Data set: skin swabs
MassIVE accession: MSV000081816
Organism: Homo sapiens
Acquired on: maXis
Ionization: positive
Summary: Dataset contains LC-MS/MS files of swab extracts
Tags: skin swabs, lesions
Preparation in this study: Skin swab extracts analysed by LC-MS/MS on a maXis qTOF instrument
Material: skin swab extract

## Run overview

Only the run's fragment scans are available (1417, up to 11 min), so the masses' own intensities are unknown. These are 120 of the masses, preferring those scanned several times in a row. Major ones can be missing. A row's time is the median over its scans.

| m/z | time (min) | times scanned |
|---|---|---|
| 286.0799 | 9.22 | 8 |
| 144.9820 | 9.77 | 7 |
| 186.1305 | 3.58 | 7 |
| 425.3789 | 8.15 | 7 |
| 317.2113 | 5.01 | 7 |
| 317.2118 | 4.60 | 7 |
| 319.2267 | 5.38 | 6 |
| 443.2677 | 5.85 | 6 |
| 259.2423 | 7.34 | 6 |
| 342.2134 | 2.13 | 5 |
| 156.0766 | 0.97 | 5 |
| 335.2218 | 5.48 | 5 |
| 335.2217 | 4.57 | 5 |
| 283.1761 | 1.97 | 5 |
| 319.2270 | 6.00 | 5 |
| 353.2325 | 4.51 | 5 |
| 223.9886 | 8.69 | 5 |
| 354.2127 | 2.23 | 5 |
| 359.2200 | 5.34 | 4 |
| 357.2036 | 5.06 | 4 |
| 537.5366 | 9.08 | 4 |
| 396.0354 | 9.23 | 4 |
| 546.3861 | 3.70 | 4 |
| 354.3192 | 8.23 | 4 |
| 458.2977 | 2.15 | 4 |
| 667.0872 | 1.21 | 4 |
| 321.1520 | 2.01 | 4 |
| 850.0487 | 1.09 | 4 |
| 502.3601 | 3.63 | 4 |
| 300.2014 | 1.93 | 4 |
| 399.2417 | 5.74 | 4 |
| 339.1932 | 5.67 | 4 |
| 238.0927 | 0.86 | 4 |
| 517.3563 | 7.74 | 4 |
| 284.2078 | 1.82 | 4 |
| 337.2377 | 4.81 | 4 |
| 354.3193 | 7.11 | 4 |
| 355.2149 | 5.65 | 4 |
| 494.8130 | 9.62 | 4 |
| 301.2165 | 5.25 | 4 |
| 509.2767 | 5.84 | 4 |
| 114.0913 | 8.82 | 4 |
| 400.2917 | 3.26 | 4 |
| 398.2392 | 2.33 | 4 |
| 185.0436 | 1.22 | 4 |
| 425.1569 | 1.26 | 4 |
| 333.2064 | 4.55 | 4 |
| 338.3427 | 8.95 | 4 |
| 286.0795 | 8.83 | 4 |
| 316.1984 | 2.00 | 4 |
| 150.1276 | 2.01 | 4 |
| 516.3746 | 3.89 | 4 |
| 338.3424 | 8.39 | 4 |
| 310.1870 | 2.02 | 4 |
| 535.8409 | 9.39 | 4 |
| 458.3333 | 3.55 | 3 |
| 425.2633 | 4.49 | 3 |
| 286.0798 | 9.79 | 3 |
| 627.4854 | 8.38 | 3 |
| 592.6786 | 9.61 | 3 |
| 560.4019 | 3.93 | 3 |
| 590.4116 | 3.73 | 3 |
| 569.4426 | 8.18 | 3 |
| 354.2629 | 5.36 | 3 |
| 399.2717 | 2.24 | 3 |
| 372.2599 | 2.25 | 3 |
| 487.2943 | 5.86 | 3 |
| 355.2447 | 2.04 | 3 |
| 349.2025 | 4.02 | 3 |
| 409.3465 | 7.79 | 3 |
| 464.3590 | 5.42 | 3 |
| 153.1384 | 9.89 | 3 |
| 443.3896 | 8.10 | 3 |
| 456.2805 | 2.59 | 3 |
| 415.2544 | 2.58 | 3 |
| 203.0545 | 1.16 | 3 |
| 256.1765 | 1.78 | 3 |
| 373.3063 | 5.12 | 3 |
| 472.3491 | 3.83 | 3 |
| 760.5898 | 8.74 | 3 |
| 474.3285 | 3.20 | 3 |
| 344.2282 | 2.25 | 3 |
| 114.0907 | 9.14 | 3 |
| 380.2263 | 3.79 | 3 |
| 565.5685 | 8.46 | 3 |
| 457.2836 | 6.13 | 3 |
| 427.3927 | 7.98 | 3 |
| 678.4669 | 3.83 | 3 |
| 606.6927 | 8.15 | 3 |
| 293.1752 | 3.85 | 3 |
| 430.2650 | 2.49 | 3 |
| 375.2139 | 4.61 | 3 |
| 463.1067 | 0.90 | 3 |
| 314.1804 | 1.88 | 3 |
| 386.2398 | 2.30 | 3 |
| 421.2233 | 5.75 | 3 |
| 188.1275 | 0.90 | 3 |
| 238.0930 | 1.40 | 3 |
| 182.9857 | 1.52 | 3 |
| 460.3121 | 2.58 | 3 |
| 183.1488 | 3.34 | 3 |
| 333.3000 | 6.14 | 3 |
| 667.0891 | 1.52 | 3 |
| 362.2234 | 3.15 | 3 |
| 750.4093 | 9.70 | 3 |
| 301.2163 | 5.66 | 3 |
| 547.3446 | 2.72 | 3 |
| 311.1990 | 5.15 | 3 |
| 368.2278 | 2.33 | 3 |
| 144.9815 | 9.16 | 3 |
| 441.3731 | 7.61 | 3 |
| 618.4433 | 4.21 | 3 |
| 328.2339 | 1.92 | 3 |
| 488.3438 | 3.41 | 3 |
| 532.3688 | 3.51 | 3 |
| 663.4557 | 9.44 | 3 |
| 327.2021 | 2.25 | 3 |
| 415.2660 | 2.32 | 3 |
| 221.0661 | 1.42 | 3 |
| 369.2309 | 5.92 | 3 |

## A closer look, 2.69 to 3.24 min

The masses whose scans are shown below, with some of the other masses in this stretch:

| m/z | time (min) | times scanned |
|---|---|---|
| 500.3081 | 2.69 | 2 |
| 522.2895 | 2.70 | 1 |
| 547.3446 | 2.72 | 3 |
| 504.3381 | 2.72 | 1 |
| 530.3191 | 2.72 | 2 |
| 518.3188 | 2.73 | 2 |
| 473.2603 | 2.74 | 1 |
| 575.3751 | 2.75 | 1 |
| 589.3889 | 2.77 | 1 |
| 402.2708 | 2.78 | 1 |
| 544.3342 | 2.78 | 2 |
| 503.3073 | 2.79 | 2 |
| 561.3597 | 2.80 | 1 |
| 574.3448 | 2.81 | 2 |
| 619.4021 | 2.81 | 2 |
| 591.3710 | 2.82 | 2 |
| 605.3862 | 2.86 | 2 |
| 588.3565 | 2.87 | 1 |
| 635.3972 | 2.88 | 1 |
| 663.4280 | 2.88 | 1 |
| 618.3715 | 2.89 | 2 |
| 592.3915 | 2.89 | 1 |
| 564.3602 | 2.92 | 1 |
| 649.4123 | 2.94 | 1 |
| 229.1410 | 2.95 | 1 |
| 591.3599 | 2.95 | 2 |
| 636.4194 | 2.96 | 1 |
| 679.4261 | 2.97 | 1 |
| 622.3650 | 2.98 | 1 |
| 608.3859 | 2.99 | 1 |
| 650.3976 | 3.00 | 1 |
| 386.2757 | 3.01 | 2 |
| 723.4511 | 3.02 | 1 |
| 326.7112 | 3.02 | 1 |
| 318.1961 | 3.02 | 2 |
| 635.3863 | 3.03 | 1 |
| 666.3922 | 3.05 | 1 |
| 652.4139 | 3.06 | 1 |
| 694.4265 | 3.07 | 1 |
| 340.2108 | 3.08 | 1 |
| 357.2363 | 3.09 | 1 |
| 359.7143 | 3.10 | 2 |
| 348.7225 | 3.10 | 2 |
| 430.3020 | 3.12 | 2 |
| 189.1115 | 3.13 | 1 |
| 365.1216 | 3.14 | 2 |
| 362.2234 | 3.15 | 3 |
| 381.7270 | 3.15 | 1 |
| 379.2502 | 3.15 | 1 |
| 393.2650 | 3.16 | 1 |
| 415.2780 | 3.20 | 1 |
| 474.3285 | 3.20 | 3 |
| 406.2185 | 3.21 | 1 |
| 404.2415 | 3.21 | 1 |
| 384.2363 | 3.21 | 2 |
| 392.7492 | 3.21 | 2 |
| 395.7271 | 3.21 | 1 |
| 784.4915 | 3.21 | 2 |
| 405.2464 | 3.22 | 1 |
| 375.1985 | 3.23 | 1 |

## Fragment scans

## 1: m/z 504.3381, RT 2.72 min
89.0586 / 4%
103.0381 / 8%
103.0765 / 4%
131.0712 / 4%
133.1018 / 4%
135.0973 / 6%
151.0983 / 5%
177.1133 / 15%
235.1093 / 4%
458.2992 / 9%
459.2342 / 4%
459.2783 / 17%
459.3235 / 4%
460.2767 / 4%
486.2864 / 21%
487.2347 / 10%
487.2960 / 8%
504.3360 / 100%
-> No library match. No confident formula. Mass differences fit C2H7N to 459.2783, C2H6O to 458.2992. Small ions: 103.0381 C4H7O3+, 89.0586 C4H9O2+.

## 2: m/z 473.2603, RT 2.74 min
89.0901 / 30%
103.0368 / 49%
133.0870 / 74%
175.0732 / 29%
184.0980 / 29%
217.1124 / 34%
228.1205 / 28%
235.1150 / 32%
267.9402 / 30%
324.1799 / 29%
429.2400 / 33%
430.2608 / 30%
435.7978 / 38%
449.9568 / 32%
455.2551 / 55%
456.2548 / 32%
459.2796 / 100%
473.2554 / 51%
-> Ion formula probably C20H41O12+. This scan alone may not settle the call. Much of the strong signal is not assigned to this ion.

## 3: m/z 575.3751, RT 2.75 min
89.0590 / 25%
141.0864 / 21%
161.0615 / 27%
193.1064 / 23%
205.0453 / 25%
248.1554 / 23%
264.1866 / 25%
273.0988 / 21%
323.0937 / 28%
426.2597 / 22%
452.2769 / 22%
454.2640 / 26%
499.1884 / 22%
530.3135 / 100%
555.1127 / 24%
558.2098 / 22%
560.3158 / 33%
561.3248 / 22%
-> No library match. No confident formula. Mass differences fit C2H7N to 530.3135. Small ions: 89.0590 C4H9O2+.

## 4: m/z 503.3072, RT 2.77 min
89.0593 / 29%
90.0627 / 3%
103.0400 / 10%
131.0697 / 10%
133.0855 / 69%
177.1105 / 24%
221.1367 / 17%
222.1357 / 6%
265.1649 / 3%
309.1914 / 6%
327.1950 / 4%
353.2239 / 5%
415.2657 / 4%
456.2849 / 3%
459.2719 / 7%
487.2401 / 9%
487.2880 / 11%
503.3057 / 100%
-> Likely undecaethylene glycol, OCCOCCOCCOCCOCCOCCOCCOCCOCCOCCOCCO (C22H46O12, [M+H]+). Estimated probability 0.90. Likely class: Organooxygen compounds.
Chance of each structure for C22H46O12 [M+H]+:
undecaethylene glycol, OCCOCCOCCOCCOCCOCCOCCOCCOCCOCCOCCO (0.90)
other (0.10)
Annotated peaks:
m/z 89.0593 C4H9O2+
m/z 103.0400 C4H7O3+
m/z 131.0697 C6H11O3+
m/z 133.0855 C6H13O3+
m/z 177.1105 C8H17O4+
m/z 221.1367 C10H21O5+
m/z 265.1649 C12H25O6+
m/z 309.1914 C14H29O7+ (C8H18O5 lost)
m/z 503.3057 C22H47O12+ (precursor)

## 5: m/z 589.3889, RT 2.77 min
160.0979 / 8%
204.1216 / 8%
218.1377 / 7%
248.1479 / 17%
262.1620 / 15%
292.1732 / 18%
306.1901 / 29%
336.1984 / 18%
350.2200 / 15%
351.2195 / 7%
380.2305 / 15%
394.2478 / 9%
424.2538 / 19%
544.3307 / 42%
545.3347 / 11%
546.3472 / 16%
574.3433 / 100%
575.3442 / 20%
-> Ion formula probably C26H57N2O12+. Another ion of the same compound would help confirm this.

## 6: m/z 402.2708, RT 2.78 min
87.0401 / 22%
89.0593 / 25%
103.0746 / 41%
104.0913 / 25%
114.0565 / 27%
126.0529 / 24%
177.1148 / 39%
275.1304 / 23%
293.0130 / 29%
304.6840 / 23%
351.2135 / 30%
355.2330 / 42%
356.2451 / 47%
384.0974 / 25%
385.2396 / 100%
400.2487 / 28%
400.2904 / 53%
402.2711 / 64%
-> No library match. No confident formula. Small ions: 114.0565 C5H8NO2+, 89.0593 C4H9O2+.

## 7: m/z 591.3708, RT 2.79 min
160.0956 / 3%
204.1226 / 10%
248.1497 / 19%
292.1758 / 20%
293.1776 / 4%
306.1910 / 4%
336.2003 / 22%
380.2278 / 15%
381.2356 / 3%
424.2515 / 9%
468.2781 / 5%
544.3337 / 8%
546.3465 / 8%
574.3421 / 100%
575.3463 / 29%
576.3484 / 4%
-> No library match. Tentative formulas, best first: C31H51N4O7+, score 0.18; C29H52N4NaO7+, score 0.12. Mass differences fit NH3 to 574.3421.

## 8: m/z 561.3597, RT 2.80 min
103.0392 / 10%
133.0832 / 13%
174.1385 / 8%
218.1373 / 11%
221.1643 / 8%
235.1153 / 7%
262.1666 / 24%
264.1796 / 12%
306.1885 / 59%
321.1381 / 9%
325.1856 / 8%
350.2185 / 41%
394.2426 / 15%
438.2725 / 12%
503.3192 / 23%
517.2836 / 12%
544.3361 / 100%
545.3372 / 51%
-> Ion formula probably C24H53N2O12+. This scan alone may not settle the call. Estimated probability 0.71.
Annotated peaks:
m/z 103.0392 C4H7O3+
m/z 218.1373 C10H20NO4+
m/z 221.1643 C13H21N2O+
m/z 235.1153 C10H19O6+
m/z 262.1666 C12H24NO5+
m/z 264.1796 C12H26NO5+
m/z 306.1885 C14H28NO6+
m/z 325.1856 C14H29O8+
m/z 503.3192 C21H47N2O11+ (C3H6O lost)
m/z 544.3361 C24H50NO12+ (NH3 lost)

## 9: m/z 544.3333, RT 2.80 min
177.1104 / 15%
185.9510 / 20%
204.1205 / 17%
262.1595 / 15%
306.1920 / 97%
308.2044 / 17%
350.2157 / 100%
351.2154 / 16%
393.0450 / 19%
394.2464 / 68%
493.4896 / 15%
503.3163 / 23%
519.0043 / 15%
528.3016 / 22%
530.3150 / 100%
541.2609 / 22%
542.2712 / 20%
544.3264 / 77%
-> Ion formula probably C24H50NO12+. Another ion of the same compound would help confirm this. Estimated probability 0.90.
Annotated peaks:
m/z 177.1104 C8H17O4+
m/z 204.1205 C9H18NO4+
m/z 262.1595 C19H20N+
m/z 306.1920 C14H28NO6+
m/z 308.2044 C14H30NO6+
m/z 350.2157 C16H32NO7+ (C8H18O5 lost)
m/z 394.2464 C18H36NO8+ (C6H14O4 lost)
m/z 528.3016 C23H46NO12+ (CH4 lost)
m/z 530.3150 C23H48NO12+ (CH2 lost)
m/z 544.3264 C24H50NO12+ (precursor)

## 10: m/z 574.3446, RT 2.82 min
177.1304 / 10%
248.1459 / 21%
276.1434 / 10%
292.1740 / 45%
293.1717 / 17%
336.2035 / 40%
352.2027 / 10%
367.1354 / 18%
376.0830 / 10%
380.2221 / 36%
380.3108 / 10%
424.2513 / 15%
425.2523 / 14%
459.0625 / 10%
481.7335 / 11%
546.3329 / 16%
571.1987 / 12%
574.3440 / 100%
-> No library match. Tentative formulas, best first: C29H53NO8P+, score 0.26.

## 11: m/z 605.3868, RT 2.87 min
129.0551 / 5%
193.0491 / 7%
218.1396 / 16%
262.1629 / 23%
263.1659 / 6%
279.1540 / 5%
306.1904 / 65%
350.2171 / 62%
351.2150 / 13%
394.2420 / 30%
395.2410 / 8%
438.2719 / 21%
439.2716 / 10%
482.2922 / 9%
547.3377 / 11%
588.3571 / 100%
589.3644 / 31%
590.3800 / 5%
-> Composition C26H57N2O13+; not identified further. Another ion of the same compound would help confirm this. Estimated probability 0.96.
Annotated peaks:
m/z 129.0551 C6H9O3+
m/z 193.0491 C10H9O4+
m/z 218.1396 C10H20NO4+
m/z 262.1629 C12H24NO5+
m/z 279.1540 C11H23N2O6+
m/z 306.1904 C14H28NO6+
m/z 588.3571 C26H54NO13+ (NH3 lost)

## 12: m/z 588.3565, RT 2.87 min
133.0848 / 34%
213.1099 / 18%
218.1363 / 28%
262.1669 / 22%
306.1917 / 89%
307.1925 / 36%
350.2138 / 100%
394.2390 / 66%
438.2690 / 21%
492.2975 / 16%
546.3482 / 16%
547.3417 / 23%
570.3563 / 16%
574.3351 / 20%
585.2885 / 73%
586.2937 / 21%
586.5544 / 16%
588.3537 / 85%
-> Ion formula probably C26H54NO13+. Another ion of the same compound would help confirm this. Estimated probability 0.59.
Annotated peaks:
m/z 133.0848 C6H13O3+
m/z 213.1099 C11H17O4+
m/z 218.1363 C10H20NO4+
m/z 262.1669 C12H24NO5+
m/z 306.1917 C14H28NO6+
m/z 350.2138 C16H32NO7+
m/z 394.2390 C18H36NO8+ (C8H18O5 lost)
m/z 438.2690 C20H40NO9+ (C6H14O4 lost)
m/z 546.3482 C24H52NO12+ (C2H2O lost)
m/z 588.3537 C26H54NO13+ (precursor)

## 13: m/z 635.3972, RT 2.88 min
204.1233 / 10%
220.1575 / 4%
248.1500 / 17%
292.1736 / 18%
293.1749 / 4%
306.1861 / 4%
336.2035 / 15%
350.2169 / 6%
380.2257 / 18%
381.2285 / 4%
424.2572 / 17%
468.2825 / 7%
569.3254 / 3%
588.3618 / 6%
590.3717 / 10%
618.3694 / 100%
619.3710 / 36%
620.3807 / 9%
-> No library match. Tentative formulas, best first: C33H55N4O8+, score 0.20. Mass differences fit NH3 to 618.3694, CH3NO to 590.3717.

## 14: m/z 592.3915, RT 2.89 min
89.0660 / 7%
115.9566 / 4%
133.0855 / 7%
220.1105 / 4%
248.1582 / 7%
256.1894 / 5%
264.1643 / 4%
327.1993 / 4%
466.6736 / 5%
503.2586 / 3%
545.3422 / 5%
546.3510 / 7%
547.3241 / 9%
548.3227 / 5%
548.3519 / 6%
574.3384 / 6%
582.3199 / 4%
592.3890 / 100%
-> Ion formula probably C26H58NO13+. This scan alone may not settle the call.

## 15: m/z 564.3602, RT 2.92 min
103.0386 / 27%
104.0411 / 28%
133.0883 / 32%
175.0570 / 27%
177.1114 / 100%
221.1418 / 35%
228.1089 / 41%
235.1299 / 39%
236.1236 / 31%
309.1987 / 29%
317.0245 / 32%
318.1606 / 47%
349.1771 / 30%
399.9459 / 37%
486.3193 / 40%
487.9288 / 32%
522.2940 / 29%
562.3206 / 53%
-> Ion formula probably C24H54NO13+. This scan alone may not settle the call.

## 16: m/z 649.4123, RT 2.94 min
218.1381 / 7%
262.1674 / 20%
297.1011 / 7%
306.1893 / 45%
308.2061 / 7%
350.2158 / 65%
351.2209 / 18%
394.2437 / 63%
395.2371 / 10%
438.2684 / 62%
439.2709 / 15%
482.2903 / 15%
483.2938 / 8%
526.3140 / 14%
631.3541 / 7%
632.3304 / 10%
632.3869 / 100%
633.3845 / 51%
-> Ion formula probably C28H61N2O14+. Estimated probability 0.65.
Chance of each structure for C28H57NO14 [M+NH4]+:
CC(=O)NCCOCCOCCOCCOCCOCCOCCOCCOCCOCCOCCOCCOCCO (in silico) (0.09)
CC(=O)N(CCOCCOCCOCCOCCOCCO)CCOCCOCCOCCOCCOCCOCCO (in silico) (0.04)
other (0.87)
Annotated peaks:
m/z 218.1381 C10H20NO4+
m/z 306.1893 C14H28NO6+
m/z 308.2061 C14H30NO6+
m/z 350.2158 C16H32NO7+
m/z 632.3869 C28H58NO14+ (NH3 lost)
m/z 633.3845 C27H57N2O14+ (CH4 lost)

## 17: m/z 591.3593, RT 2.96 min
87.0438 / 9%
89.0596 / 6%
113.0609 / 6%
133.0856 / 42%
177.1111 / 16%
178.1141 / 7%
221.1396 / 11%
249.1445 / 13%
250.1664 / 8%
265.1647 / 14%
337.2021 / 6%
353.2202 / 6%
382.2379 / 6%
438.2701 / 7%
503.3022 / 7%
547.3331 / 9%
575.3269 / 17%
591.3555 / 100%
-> Likely HO-PEG13-OH, OCCOCCOCCOCCOCCOCCOCCOCCOCCOCCOCCOCCOCCO (C26H54O14, [M+H]+). Estimated probability 0.83.
Chance of each structure for C26H54O14 [M+H]+:
HO-PEG13-OH, OCCOCCOCCOCCOCCOCCOCCOCCOCCOCCOCCOCCOCCO (0.83)
other (0.17)
Annotated peaks:
m/z 87.0438 C4H7O2+
m/z 89.0596 C4H9O2+
m/z 113.0609 C6H9O2+
m/z 133.0856 C6H13O3+
m/z 177.1111 C8H17O4+
m/z 221.1396 C10H21O5+
m/z 265.1647 C12H25O6+
m/z 353.2202 C16H33O8+
m/z 503.3022 C22H47O12+ (C4H8O2 lost)
m/z 547.3331 C24H51O13+ (C2H4O lost)
m/z 575.3269 C25H51O14+ (CH4 lost)
m/z 591.3555 C26H55O14+ (precursor)

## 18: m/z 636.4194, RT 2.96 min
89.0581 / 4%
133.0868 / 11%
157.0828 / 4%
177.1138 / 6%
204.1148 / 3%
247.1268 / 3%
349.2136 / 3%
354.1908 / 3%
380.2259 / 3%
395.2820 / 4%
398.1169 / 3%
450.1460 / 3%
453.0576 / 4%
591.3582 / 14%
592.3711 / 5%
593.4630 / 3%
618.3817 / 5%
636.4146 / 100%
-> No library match. No confident formula. Mass differences fit C2H7N to 591.3582. Small ions: 89.0581 C4H9O2+.

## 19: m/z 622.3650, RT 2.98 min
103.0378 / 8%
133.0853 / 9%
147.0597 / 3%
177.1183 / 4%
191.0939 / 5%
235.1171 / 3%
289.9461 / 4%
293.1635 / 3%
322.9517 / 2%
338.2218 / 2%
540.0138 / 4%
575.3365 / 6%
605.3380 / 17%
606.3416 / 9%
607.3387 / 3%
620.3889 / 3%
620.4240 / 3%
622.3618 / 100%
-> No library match. No confident formula. Mass differences fit NH3 to 605.3380. Small ions: 103.0378 C4H7O3+.

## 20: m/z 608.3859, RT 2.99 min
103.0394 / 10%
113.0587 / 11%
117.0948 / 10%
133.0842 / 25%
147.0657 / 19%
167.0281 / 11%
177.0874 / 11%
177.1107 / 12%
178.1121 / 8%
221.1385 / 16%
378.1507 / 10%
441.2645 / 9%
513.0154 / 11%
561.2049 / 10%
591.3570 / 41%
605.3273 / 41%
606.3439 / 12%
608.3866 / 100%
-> Elutes with scan 17, and together they fit one molecule, C26H54O14, as [M+H]+ there and [M+NH4]+ here. The ion is then C26H58NO14+.

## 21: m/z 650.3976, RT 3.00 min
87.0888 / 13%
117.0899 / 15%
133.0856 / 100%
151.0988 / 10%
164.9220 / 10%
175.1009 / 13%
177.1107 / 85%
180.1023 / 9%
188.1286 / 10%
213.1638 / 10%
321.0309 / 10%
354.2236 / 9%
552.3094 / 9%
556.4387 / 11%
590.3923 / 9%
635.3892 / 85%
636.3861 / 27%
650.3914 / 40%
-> Ion formula probably C28H60NO15+. Estimated probability 0.57.
Chance of each structure:
NOCCOCCOCCOCCOCCOCCOCCOCCOCCOCCOCCOCCOCCOCCO as [M+H]+ (0.29)
COC(=O)CCOCCOCCOCCOCCOCCOCCOCCOCCOCCOCCOCCOCCO as [M+NH4]+ (0.12)
other (0.59)
Annotated peaks:
m/z 117.0899 C6H13O2+
m/z 133.0856 C6H13O3+
m/z 177.1107 C8H17O4+
m/z 180.1023 C10H14NO2+
m/z 188.1286 C9H18NO3+
m/z 213.1638 C16H21+
m/z 636.3861 C27H58NO15+ (CH2 lost)
m/z 650.3914 C28H60NO15+ (precursor)

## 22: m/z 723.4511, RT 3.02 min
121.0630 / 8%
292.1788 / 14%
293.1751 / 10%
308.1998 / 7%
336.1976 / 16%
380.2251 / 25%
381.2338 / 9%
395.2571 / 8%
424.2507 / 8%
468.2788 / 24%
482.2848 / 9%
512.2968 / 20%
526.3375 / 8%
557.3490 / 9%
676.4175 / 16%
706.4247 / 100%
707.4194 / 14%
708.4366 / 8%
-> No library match. Tentative formulas, best first: C37H63N4O10+, score 0.29; C49H59N2O3+, score 0.16. Mass differences fit NH3 to 706.4247.

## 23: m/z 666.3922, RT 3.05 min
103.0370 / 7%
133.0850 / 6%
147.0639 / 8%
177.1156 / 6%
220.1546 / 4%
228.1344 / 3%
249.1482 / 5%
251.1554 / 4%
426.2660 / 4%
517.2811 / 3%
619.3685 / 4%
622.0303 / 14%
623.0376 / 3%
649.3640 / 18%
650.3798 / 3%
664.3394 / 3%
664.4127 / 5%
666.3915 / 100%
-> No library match. No confident formula. Mass differences fit NH3 to 649.3640. Small ions: 103.0370 C4H7O3+.

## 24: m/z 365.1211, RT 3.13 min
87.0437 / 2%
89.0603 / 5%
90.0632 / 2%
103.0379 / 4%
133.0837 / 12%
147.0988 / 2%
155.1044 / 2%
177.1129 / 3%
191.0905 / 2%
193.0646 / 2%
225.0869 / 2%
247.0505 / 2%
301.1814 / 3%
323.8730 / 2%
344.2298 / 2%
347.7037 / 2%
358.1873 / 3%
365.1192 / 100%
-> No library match. No confident formula. Small ions: 103.0379 C4H7O3+, 89.0603 C4H9O2+, 87.0437 C4H7O2+.

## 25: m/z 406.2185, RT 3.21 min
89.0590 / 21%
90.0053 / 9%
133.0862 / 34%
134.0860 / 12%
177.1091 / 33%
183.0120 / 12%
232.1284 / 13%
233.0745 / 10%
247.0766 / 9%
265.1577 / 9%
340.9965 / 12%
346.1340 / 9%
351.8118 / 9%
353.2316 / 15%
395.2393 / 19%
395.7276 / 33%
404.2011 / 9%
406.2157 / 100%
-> Ion formula probably C22H32NO6+. The call may need more than this one scan.

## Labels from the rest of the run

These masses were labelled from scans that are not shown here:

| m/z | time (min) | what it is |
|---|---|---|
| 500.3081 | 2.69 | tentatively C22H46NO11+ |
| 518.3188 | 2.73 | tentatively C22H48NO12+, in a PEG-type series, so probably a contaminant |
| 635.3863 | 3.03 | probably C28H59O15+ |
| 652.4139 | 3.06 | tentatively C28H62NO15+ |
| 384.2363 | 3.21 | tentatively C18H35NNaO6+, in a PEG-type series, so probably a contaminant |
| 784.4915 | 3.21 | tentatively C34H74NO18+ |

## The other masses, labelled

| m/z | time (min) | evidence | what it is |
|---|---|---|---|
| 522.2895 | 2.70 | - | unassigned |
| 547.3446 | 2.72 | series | likely an ethoxylated polymer, in a series 44.026 Da apart in neutral mass |
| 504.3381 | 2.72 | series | likely an ethoxylated polymer, in a series 44.026 Da apart in neutral mass |
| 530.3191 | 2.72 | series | likely an ethoxylated polymer, in a series 44.026 Da apart in neutral mass |
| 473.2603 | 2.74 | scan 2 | tentatively C20H41O12+ (the spectrum may be mixed) |
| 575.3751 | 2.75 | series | likely an ethoxylated polymer, in a series 44.026 Da apart in neutral mass |
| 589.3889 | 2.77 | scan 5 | tentatively C26H57N2O12+ |
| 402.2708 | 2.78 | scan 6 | unassigned |
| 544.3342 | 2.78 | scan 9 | tentatively C24H50NO12+ |
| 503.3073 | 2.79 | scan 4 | likely undecaethylene glycol, C22H46O12 [M+H]+, usually a lab contaminant |
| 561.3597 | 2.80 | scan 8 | tentatively C24H53N2O12+ |
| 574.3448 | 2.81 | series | likely an ethoxylated polymer, in a series 44.026 Da apart in neutral mass |
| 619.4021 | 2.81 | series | likely an ethoxylated polymer, in a series 44.026 Da apart in neutral mass |
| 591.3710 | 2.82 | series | likely an ethoxylated polymer, in a series 44.026 Da apart in neutral mass |
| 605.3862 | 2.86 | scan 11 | probably C26H57N2O13+ |
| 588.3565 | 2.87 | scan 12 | tentatively C26H54NO13+ |
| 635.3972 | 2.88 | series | likely an ethoxylated polymer, in a series 44.026 Da apart in neutral mass |
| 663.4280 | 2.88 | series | likely an ethoxylated polymer, in a series 44.026 Da apart in neutral mass |
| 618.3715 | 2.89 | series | likely an ethoxylated polymer, in a series 44.026 Da apart in neutral mass |
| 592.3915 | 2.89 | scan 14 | tentatively C26H58NO13+ |
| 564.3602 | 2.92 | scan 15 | tentatively C24H54NO13+ |
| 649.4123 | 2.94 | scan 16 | tentatively C28H61N2O14+ |
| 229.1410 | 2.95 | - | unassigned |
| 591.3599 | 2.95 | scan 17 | likely HO-PEG13-OH, C26H54O14 [M+H]+, usually a lab contaminant |
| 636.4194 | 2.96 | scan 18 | unassigned |
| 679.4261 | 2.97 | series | likely an ethoxylated polymer, in a series 44.026 Da apart in neutral mass |
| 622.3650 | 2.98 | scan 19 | unassigned |
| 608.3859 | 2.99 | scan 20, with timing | probably [M+NH4]+ of the molecule that gives 591.3599 (likely HO-PEG13-OH), usually a lab contaminant |
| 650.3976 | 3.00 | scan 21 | tentatively C28H60NO15+ |
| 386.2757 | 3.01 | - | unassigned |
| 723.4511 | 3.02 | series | likely an ethoxylated polymer, in a series 44.026 Da apart in neutral mass |
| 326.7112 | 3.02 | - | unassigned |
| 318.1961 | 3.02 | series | likely an ethoxylated polymer, in a series 44.026 Da apart in neutral mass |
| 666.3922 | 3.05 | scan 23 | unassigned |
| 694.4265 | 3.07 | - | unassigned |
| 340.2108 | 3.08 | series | likely an ethoxylated polymer, in a series 44.026 Da apart in neutral mass |
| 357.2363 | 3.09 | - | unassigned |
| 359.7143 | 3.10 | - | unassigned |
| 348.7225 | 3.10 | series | likely an ethoxylated polymer, in a series 44.026 Da apart in neutral mass |
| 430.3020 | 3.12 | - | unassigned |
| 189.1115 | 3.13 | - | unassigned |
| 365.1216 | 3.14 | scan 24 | unassigned |
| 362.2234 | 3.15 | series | likely an ethoxylated polymer, in a series 44.026 Da apart in neutral mass |
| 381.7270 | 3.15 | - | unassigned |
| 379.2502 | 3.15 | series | likely an ethoxylated polymer, in a series 44.026 Da apart in neutral mass |
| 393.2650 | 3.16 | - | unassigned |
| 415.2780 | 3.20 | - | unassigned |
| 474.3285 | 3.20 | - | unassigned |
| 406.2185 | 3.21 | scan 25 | tentatively C22H32NO6+ |
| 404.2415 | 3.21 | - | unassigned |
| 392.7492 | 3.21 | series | likely an ethoxylated polymer, in a series 44.026 Da apart in neutral mass |
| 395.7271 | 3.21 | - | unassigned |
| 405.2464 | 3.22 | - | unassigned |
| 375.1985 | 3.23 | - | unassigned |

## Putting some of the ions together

- At 2.95 min, 2 masses probably come from one molecule, likely HO-PEG13-OH (C26H54O14), usually a lab contaminant: 591.3599 [M+H]+ and 608.3859 [M+NH4]+.